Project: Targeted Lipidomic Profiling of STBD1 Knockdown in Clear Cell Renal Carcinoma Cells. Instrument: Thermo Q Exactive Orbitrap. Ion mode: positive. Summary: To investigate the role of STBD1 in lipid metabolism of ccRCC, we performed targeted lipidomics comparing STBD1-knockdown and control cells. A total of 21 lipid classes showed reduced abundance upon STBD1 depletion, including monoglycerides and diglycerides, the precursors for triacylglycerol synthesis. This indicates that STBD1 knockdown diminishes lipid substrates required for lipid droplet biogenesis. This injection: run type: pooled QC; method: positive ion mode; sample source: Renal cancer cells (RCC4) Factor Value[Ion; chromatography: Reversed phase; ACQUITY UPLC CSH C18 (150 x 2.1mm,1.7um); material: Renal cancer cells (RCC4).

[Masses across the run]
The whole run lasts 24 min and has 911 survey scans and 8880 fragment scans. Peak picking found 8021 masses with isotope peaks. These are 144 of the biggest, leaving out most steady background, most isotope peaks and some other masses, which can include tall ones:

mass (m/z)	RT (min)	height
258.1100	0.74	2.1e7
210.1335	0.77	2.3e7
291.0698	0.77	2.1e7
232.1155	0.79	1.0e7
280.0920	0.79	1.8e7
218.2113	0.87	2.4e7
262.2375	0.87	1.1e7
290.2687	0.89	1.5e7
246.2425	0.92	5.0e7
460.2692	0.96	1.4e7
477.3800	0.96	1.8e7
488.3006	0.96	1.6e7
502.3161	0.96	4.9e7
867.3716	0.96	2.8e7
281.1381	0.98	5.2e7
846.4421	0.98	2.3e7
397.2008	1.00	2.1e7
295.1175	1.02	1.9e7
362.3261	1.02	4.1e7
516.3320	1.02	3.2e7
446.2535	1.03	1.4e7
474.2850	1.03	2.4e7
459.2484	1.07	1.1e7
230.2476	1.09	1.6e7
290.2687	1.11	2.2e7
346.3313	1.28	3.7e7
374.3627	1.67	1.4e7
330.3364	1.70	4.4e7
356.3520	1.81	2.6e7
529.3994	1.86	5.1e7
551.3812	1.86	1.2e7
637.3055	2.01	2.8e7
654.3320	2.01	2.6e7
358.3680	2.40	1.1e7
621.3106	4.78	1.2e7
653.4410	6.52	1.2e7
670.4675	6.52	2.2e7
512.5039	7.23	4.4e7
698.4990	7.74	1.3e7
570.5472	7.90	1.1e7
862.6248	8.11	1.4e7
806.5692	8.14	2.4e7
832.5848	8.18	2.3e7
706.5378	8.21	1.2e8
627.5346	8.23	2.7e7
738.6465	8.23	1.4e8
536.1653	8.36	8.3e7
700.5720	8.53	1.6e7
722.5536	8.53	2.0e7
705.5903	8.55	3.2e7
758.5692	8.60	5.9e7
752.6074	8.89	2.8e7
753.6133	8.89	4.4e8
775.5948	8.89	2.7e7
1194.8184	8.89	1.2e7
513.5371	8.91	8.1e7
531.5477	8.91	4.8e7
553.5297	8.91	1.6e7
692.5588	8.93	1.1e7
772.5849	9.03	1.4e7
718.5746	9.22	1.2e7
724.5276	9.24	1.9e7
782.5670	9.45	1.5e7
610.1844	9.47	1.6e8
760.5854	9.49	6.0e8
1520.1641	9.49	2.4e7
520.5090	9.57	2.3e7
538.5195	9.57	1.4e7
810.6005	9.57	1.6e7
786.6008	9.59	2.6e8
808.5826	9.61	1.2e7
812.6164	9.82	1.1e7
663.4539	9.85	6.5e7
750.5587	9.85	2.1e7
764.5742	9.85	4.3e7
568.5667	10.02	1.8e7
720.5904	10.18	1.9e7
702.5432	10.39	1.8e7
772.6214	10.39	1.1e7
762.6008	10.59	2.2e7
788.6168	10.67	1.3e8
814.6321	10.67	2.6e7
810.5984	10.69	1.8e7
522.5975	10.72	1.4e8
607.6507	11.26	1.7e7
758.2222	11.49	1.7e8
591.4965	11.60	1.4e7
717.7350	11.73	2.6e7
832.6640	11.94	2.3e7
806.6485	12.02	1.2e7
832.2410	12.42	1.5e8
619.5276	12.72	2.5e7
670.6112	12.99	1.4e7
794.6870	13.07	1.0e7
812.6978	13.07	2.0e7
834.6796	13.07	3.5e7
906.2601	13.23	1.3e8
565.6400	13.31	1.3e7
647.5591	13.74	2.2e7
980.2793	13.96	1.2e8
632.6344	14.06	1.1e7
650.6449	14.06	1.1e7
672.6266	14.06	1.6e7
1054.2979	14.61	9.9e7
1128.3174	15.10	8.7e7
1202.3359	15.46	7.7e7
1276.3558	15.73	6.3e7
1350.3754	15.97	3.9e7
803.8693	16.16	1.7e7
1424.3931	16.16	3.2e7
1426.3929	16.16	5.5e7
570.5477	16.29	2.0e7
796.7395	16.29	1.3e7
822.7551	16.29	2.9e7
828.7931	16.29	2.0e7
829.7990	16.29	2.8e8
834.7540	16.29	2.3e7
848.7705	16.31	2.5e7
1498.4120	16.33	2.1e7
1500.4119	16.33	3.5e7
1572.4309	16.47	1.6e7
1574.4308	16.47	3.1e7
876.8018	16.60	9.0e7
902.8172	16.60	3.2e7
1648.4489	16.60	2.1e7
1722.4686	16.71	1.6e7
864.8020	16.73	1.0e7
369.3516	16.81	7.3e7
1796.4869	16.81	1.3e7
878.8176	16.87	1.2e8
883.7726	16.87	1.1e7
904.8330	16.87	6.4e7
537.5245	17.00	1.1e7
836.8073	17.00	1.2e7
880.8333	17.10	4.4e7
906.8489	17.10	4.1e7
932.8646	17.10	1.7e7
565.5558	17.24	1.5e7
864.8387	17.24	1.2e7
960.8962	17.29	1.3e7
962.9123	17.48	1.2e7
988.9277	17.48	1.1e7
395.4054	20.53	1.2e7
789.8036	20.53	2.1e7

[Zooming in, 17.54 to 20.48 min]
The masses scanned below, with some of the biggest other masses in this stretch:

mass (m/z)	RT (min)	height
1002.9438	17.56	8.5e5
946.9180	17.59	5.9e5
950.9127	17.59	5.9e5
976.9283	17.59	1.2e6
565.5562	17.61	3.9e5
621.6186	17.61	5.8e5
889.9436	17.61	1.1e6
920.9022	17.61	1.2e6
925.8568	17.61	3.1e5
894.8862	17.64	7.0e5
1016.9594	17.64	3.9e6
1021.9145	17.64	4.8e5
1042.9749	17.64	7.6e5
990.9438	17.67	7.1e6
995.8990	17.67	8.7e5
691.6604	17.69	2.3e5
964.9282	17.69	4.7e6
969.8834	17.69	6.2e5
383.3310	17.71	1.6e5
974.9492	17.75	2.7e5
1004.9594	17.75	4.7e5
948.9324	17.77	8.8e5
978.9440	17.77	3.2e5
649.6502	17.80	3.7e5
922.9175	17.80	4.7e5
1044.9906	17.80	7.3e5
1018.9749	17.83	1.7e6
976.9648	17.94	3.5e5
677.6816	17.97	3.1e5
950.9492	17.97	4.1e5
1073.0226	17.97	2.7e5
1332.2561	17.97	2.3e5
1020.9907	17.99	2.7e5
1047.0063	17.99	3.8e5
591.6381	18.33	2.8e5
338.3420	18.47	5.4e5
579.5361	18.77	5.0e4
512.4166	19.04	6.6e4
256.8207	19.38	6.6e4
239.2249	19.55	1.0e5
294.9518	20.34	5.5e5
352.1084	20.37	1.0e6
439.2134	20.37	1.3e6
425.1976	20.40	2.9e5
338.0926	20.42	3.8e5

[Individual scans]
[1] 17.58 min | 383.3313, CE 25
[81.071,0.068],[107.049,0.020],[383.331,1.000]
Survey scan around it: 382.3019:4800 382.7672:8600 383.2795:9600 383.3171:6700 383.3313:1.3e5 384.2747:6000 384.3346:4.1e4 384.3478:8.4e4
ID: Ion formula probably C27H43O+. This scan alone may not settle the call. Estimated probability 0.86.
Peak formulas, by exact mass:
m/z 81.071 C6H9+
m/z 107.049 C7H7O+
m/z 383.331 C27H43O+ (precursor)
Chance of each structure for C27H42O [M+H]+:
29% 3,5-cholestadien-7-one, CC(C)CCCC(C)C1CCC2C3C(=O)C=C4C=CCCC4(C)C3CCC12C
71% none of these

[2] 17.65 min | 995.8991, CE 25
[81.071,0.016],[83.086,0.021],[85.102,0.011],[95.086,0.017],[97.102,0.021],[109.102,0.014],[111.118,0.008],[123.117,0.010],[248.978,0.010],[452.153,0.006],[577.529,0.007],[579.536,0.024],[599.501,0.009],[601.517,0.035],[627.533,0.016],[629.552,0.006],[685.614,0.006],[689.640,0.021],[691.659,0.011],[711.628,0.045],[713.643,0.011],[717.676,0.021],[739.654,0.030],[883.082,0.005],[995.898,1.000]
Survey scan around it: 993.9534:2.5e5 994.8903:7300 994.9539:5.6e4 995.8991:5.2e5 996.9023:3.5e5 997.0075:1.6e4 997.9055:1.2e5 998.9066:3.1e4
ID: Ion formula probably C63H120NaO6+.
Peak formulas, by exact mass:
m/z 81.071 C6H9+
m/z 83.086 C6H11+
m/z 85.102 C6H13+
m/z 95.086 C7H11+
m/z 97.102 C7H13+
m/z 109.102 C8H13+
m/z 111.118 C8H15+
m/z 123.117 C9H15+
m/z 627.533 C39H72NaO4+
m/z 685.614 C43H82NaO4+
m/z 691.659 C43H88NaO4+
m/z 711.628 C45H84NaO4+
m/z 717.676 C45H90NaO4+
m/z 995.898 C63H120NaO6+ (precursor)

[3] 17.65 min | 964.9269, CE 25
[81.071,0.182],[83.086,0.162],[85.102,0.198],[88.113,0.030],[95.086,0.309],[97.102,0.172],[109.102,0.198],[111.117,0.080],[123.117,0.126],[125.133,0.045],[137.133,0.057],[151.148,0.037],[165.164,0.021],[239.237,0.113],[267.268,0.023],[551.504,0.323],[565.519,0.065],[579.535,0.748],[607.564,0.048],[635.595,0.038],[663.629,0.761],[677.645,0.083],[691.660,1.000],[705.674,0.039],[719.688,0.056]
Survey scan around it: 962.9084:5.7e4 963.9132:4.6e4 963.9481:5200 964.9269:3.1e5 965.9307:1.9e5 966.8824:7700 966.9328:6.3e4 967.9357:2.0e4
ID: Lipid: TG 58:0 (C61H118O6, [M+NH4]+).
Peak formulas, by exact mass:
m/z 81.071 C6H9+
m/z 83.086 C6H11+
m/z 85.102 C6H13+
m/z 95.086 C7H11+
m/z 97.102 C7H13+
m/z 109.102 C8H13+
m/z 111.117 C8H15+
m/z 123.117 C9H15+
m/z 125.133 C9H17+
m/z 137.133 C10H17+
m/z 239.237 C16H31O+

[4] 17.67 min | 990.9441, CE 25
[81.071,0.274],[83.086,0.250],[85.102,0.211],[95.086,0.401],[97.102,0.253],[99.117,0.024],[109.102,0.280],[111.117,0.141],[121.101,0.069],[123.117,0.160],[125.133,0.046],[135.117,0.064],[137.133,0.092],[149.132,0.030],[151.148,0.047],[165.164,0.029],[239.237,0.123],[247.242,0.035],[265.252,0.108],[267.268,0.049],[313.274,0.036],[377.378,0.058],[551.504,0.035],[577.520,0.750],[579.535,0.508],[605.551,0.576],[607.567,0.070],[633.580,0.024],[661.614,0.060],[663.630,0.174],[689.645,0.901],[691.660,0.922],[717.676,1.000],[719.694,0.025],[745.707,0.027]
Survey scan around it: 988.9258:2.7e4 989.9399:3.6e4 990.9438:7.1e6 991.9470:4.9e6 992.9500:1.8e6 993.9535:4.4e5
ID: Level 3: TG 60:1 | C63H120O6 | [M+NH4]+.
Peak formulas, by exact mass:
m/z 81.071 C6H9+
m/z 83.086 C6H11+
m/z 85.102 C6H13+
m/z 95.086 C7H11+
m/z 97.102 C7H13+
m/z 109.102 C8H13+
m/z 111.117 C8H15+
m/z 121.101 C9H13+
m/z 123.117 C9H15+
m/z 125.133 C9H17+
m/z 135.117 C10H15+
m/z 137.133 C10H17+
m/z 151.148 C11H19+
m/z 607.567 C39H75O4+

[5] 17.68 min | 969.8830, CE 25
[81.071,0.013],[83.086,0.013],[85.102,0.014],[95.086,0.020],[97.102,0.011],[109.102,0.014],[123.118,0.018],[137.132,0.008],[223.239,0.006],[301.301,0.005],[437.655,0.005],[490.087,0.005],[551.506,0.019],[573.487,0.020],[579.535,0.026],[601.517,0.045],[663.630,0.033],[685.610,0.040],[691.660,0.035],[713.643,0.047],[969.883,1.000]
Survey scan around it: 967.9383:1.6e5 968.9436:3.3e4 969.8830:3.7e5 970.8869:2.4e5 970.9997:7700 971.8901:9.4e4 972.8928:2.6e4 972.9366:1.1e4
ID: Comes out with scan 3, and together they fit one molecule, C61H118O6, as [M+NH4]+ there and [M+Na]+ here. So this ion is probably C61H118NaO6+.
Peak formulas, by exact mass:
m/z 81.071 C6H9+
m/z 83.086 C6H11+
m/z 85.102 C6H13+
m/z 95.086 C7H11+
m/z 97.102 C7H13+
m/z 109.102 C8H13+
m/z 123.118 C9H15+
m/z 137.132 C10H17+
m/z 551.506 C35H67O4+
m/z 573.487 C35H66NaO4+
m/z 579.535 C35H72NaO4+
m/z 691.660 C43H88NaO4+
m/z 713.643 C45H86NaO4+
m/z 969.883 C61H118NaO6+ (precursor)

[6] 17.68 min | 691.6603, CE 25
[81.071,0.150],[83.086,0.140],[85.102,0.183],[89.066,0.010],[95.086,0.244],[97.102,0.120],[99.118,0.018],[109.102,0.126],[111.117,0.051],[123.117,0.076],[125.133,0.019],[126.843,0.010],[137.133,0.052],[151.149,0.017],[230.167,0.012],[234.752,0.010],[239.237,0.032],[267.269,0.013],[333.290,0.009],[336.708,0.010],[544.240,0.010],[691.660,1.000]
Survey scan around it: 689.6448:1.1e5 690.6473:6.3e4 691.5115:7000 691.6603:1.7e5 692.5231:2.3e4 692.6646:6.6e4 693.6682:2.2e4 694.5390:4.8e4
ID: Elutes with scan 2, which has this ion among its fragments, so it may be a piece broken off in the ion source. Going by this scan only: Ranked ion formulas (unconfirmed): C45H87O4+ 0.89. The first would be C45H86O4 as [M+H]+. Under C45H87O4+: assigned ions: 267.269 C18H35O+, 239.237 C16H31O+, 151.149 C11H19+, 137.133 C10H17+, 125.133 C9H17+, 123.117 C9H15+, 111.117 C8H15+, 109.102 C8H13+, 99.118 C7H15+, 97.102 C7H13+, 95.086 C7H11+, 85.102 C6H13+, 83.086 C6H11+, 81.071 C6H9+. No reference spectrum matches.

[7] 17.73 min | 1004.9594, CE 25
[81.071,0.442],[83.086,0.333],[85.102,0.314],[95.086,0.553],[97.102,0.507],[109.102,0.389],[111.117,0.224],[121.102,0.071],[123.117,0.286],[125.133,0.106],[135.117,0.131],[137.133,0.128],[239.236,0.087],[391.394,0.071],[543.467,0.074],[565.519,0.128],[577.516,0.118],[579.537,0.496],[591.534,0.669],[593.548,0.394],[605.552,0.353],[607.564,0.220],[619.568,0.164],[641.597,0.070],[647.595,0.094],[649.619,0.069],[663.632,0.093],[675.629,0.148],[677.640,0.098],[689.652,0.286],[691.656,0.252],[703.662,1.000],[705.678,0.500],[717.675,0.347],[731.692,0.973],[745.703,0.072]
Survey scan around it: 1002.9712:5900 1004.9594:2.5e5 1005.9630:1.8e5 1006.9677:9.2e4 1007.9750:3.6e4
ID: triacylglycerol; TG 61:1; C64H122O6; [M+NH4]+.
Peak formulas, by exact mass:
m/z 81.071 C6H9+
m/z 83.086 C6H11+
m/z 85.102 C6H13+
m/z 95.086 C7H11+
m/z 97.102 C7H13+
m/z 109.102 C8H13+
m/z 111.117 C8H15+
m/z 121.102 C9H13+
m/z 123.117 C9H15+
m/z 125.133 C9H17+
m/z 135.117 C10H15+
m/z 137.133 C10H17+
m/z 579.537 C37H71O4+
m/z 605.552 C39H73O4+
m/z 619.568 C40H75O4+
m/z 663.632 C43H83O4+
m/z 703.662 C46H87O4+
m/z 705.678 C46H89O4+
m/z 731.692 C48H91O4+

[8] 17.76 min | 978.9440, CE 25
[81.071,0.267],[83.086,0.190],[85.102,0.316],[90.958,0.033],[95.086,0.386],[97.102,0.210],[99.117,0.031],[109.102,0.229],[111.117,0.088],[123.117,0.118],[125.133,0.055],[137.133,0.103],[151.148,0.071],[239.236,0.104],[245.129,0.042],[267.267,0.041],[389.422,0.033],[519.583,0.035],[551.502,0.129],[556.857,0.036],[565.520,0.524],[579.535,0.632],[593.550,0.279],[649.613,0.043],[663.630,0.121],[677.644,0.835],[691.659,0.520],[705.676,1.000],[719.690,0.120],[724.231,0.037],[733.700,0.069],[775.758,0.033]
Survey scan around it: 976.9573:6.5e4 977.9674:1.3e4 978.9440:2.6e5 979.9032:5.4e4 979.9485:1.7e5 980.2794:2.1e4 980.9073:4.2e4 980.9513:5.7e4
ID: Level 3: TG 59:0 | C62H120O6 | [M+NH4]+. Sum composition; the individual chains are not resolved.
Peak formulas, by exact mass:
m/z 81.071 C6H9+
m/z 83.086 C6H11+
m/z 85.102 C6H13+
m/z 95.086 C7H11+
m/z 97.102 C7H13+
m/z 109.102 C8H13+
m/z 111.117 C8H15+
m/z 123.117 C9H15+
m/z 125.133 C9H17+
m/z 137.133 C10H17+
m/z 663.630 C43H83O4+

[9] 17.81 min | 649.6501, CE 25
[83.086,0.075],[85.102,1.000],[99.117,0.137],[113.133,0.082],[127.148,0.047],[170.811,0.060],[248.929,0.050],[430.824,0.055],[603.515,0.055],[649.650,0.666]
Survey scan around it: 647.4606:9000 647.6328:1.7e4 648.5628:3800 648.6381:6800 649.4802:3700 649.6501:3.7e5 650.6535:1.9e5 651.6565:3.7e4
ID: Level 4: C43H85O3+.
Peak formulas, by exact mass:
m/z 83.086 C6H11+
m/z 85.102 C6H13+
m/z 99.117 C7H15+
m/z 113.133 C8H17+
m/z 127.148 C9H19+
m/z 649.650 C43H85O3+ (precursor)

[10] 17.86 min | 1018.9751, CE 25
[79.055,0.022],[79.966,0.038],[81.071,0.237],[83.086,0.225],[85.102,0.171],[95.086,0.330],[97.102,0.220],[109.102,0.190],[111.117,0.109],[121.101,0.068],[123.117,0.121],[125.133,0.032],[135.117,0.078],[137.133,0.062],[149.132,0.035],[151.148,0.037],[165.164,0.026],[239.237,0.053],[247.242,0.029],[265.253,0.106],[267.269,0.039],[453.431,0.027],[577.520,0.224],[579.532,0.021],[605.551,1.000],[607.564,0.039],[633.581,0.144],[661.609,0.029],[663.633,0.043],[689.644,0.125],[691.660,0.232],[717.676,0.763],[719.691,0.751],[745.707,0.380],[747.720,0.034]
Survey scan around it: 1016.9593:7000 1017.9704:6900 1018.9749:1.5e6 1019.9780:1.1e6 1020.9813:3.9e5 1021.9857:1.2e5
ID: Level 3: TG 62:1 | C65H124O6 | [M+NH4]+.
Peak formulas, by exact mass:
m/z 81.071 C6H9+
m/z 83.086 C6H11+
m/z 85.102 C6H13+
m/z 95.086 C7H11+
m/z 97.102 C7H13+
m/z 109.102 C8H13+
m/z 111.117 C8H15+
m/z 121.101 C9H13+
m/z 123.117 C9H15+
m/z 135.117 C10H15+
m/z 137.133 C10H17+
m/z 577.520 C37H69O4+
m/z 663.633 C43H83O4+

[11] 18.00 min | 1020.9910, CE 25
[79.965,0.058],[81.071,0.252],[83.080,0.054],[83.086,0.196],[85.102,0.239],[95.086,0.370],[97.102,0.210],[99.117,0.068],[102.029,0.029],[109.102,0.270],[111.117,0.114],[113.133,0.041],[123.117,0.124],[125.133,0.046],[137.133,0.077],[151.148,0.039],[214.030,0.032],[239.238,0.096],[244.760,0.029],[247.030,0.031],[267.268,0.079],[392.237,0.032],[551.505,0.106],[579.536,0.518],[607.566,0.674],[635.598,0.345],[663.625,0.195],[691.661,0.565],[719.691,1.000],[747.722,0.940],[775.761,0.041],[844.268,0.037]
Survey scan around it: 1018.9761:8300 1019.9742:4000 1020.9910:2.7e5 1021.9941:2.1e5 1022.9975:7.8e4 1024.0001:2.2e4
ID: Level 3: TG 62:0 | C65H126O6 | [M+NH4]+.
Peak formulas, by exact mass:
m/z 81.071 C6H9+
m/z 83.086 C6H11+
m/z 85.102 C6H13+
m/z 95.086 C7H11+
m/z 97.102 C7H13+
m/z 99.117 C7H15+
m/z 109.102 C8H13+
m/z 111.117 C8H15+
m/z 113.133 C8H17+
m/z 123.117 C9H15+
m/z 125.133 C9H17+
m/z 137.133 C10H17+
m/z 239.238 C16H31O+
m/z 579.536 C37H71O4+
m/z 635.598 C41H79O4+

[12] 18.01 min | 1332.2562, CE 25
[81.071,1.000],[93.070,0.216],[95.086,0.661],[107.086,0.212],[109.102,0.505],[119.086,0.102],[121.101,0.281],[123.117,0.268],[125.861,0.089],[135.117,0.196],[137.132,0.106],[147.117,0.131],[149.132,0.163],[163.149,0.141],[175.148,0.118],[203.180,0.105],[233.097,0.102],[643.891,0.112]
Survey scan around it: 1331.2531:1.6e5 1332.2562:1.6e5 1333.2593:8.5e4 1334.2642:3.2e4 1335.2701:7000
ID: Fragments with one fitting formula: 163.149 C12H19+, 121.101 C9H13+, 119.086 C9H11+, 109.102 C8H13+, 107.086 C8H11+, 95.086 C7H11+, 93.070 C7H9+, 81.071 C6H9+. No confident formula. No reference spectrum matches.

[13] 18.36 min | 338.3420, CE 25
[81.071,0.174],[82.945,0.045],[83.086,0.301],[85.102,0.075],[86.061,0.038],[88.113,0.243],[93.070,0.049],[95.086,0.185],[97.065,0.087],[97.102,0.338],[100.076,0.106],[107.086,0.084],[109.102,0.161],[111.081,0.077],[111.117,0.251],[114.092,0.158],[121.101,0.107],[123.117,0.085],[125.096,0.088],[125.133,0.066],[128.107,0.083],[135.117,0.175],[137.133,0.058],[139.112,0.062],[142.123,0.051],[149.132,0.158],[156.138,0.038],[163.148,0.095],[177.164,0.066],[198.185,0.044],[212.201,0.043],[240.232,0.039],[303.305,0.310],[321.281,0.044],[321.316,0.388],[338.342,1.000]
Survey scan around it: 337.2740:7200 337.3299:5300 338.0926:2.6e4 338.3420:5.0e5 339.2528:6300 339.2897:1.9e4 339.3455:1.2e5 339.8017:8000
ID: Likely formula C22H43NO ([M+H]+, ion C22H44NO+). Estimated probability 0.96. Likely class: Fatty Acyls.
Peak formulas, by exact mass:
m/z 81.071 C6H9+
m/z 83.086 C6H11+
m/z 85.102 C6H13+
m/z 86.061 C4H8NO+
m/z 88.113 C5H14N+
m/z 93.070 C7H9+
m/z 95.086 C7H11+
m/z 97.065 C6H9O+
m/z 97.102 C7H13+
m/z 100.076 C5H10NO+
m/z 107.086 C8H11+
m/z 109.102 C8H13+
m/z 111.081 C7H11O+
m/z 111.117 C8H15+
m/z 114.092 C6H12NO+
m/z 121.101 C9H13+
m/z 123.117 C9H15+
m/z 125.096 C8H13O+
m/z 125.133 C9H17+
m/z 128.107 C7H14NO+
m/z 135.117 C10H15+
m/z 137.133 C10H17+
m/z 139.112 C9H15O+
m/z 142.123 C8H16NO+
m/z 149.132 C11H17+
m/z 156.138 C9H18NO+
m/z 163.148 C12H19+
m/z 198.185 C12H24NO+
m/z 321.316 C22H41O+
m/z 338.342 C22H44NO+ (precursor)

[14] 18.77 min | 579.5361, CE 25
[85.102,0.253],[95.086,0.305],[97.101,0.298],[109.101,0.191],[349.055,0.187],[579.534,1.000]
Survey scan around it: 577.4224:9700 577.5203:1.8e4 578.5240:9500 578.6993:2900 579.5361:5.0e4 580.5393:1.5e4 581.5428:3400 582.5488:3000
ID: Ion formula probably C37H71O4+.
Peak formulas, by exact mass:
m/z 85.102 C6H13+
m/z 95.086 C7H11+
m/z 97.101 C7H13+
m/z 109.101 C8H13+
m/z 579.534 C37H71O4+ (precursor)

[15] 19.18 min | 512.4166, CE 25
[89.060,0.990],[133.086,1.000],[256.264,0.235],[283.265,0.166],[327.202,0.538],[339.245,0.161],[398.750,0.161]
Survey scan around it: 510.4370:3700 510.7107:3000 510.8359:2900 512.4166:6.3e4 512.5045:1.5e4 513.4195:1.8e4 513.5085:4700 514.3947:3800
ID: Likely formula C26H54O8 ([M+NH4]+, ion C26H58NO8+). Estimated probability 0.93.
Peak formulas, by exact mass:
m/z 89.060 C4H9O2+
m/z 133.086 C6H13O3+
m/z 327.202 C14H31O8+

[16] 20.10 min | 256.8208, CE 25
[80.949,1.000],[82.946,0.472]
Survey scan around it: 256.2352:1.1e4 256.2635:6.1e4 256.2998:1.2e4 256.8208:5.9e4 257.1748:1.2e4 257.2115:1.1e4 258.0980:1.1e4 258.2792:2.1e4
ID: Likely inorganic or metal-containing ion. This scan alone may not settle the call. Estimated probability 0.78.

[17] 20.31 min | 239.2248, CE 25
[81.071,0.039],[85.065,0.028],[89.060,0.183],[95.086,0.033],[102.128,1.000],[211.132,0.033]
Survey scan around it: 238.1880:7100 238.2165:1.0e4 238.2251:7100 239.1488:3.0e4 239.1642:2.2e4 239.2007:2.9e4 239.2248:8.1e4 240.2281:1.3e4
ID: Fragments with one fitting formula: 102.128 C6H16N+. No confident formula. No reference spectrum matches. The spectrum may be mixed.

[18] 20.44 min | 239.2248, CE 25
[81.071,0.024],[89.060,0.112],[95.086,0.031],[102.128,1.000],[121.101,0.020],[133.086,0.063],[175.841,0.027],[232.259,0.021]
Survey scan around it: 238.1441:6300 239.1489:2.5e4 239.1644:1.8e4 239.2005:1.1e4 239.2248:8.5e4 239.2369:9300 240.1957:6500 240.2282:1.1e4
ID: Fragments with one fitting formula: 102.128 C6H16N+. No confident formula. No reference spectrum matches.

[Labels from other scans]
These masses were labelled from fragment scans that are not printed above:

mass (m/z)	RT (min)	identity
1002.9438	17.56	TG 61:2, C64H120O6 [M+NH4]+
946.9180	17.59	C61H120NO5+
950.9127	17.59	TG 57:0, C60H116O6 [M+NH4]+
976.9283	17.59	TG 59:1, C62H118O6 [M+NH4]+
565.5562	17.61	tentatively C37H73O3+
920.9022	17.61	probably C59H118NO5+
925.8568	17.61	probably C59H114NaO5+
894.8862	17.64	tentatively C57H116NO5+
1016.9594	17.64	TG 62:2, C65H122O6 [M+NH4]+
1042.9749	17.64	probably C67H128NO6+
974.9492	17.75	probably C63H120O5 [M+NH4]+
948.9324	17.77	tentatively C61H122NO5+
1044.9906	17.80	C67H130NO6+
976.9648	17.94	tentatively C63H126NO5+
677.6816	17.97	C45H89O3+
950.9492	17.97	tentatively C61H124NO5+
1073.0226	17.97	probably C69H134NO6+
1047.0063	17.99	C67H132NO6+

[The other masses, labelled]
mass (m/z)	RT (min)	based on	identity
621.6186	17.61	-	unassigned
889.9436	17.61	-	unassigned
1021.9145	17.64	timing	probably [M+Na]+ of the molecule that gives 1016.9594 (TG 62:2)
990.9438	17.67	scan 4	TG 60:1, C63H120O6 [M+NH4]+
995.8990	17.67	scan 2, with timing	probably [M+Na]+ of the molecule that gives 990.9438 (TG 60:1)
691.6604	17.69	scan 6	unassigned
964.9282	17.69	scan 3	TG 58:0, C61H118O6 [M+NH4]+
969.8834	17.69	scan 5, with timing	probably [M+Na]+ of the molecule that gives 964.9282 (TG 58:0)
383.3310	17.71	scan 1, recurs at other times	tentatively C27H43O+ (perhaps background, or a peak's tail)
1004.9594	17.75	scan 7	TG 61:1, C64H122O6 [M+NH4]+
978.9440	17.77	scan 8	TG 59:0, C62H120O6 [M+NH4]+
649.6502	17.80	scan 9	C43H85O3+
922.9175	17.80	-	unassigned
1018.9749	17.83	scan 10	TG 62:1, C65H124O6 [M+NH4]+
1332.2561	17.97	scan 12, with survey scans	probably an isotope peak of 1331.2528
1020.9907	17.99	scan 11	TG 62:0, C65H126O6 [M+NH4]+
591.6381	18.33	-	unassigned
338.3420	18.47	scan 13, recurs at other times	probably C22H43NO [M+H]+ (perhaps background, or a peak's tail)
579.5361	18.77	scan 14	tentatively C37H71O4+
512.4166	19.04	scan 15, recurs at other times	probably C26H54O8 [M+NH4]+ (perhaps background, or a peak's tail)
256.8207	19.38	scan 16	probably an inorganic or metal-containing ion
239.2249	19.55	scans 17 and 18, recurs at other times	unassigned (perhaps background, or a peak's tail)
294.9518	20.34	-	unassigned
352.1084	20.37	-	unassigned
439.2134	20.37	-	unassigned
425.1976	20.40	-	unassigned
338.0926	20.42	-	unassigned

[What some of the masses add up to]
- At 17.64 min, 2 masses probably come from one molecule, TG 62:2 (C65H122O6): 1016.9594 [M+NH4]+ and 1021.9145 [M+Na]+.
- At 17.67 min, 2 masses probably come from one molecule, TG 60:1 (C63H120O6): 990.9438 [M+NH4]+ and 995.8990 [M+Na]+.
- At 17.69 min, 2 masses probably come from one molecule, TG 58:0 (C61H118O6): 964.9282 [M+NH4]+ and 969.8834 [M+Na]+.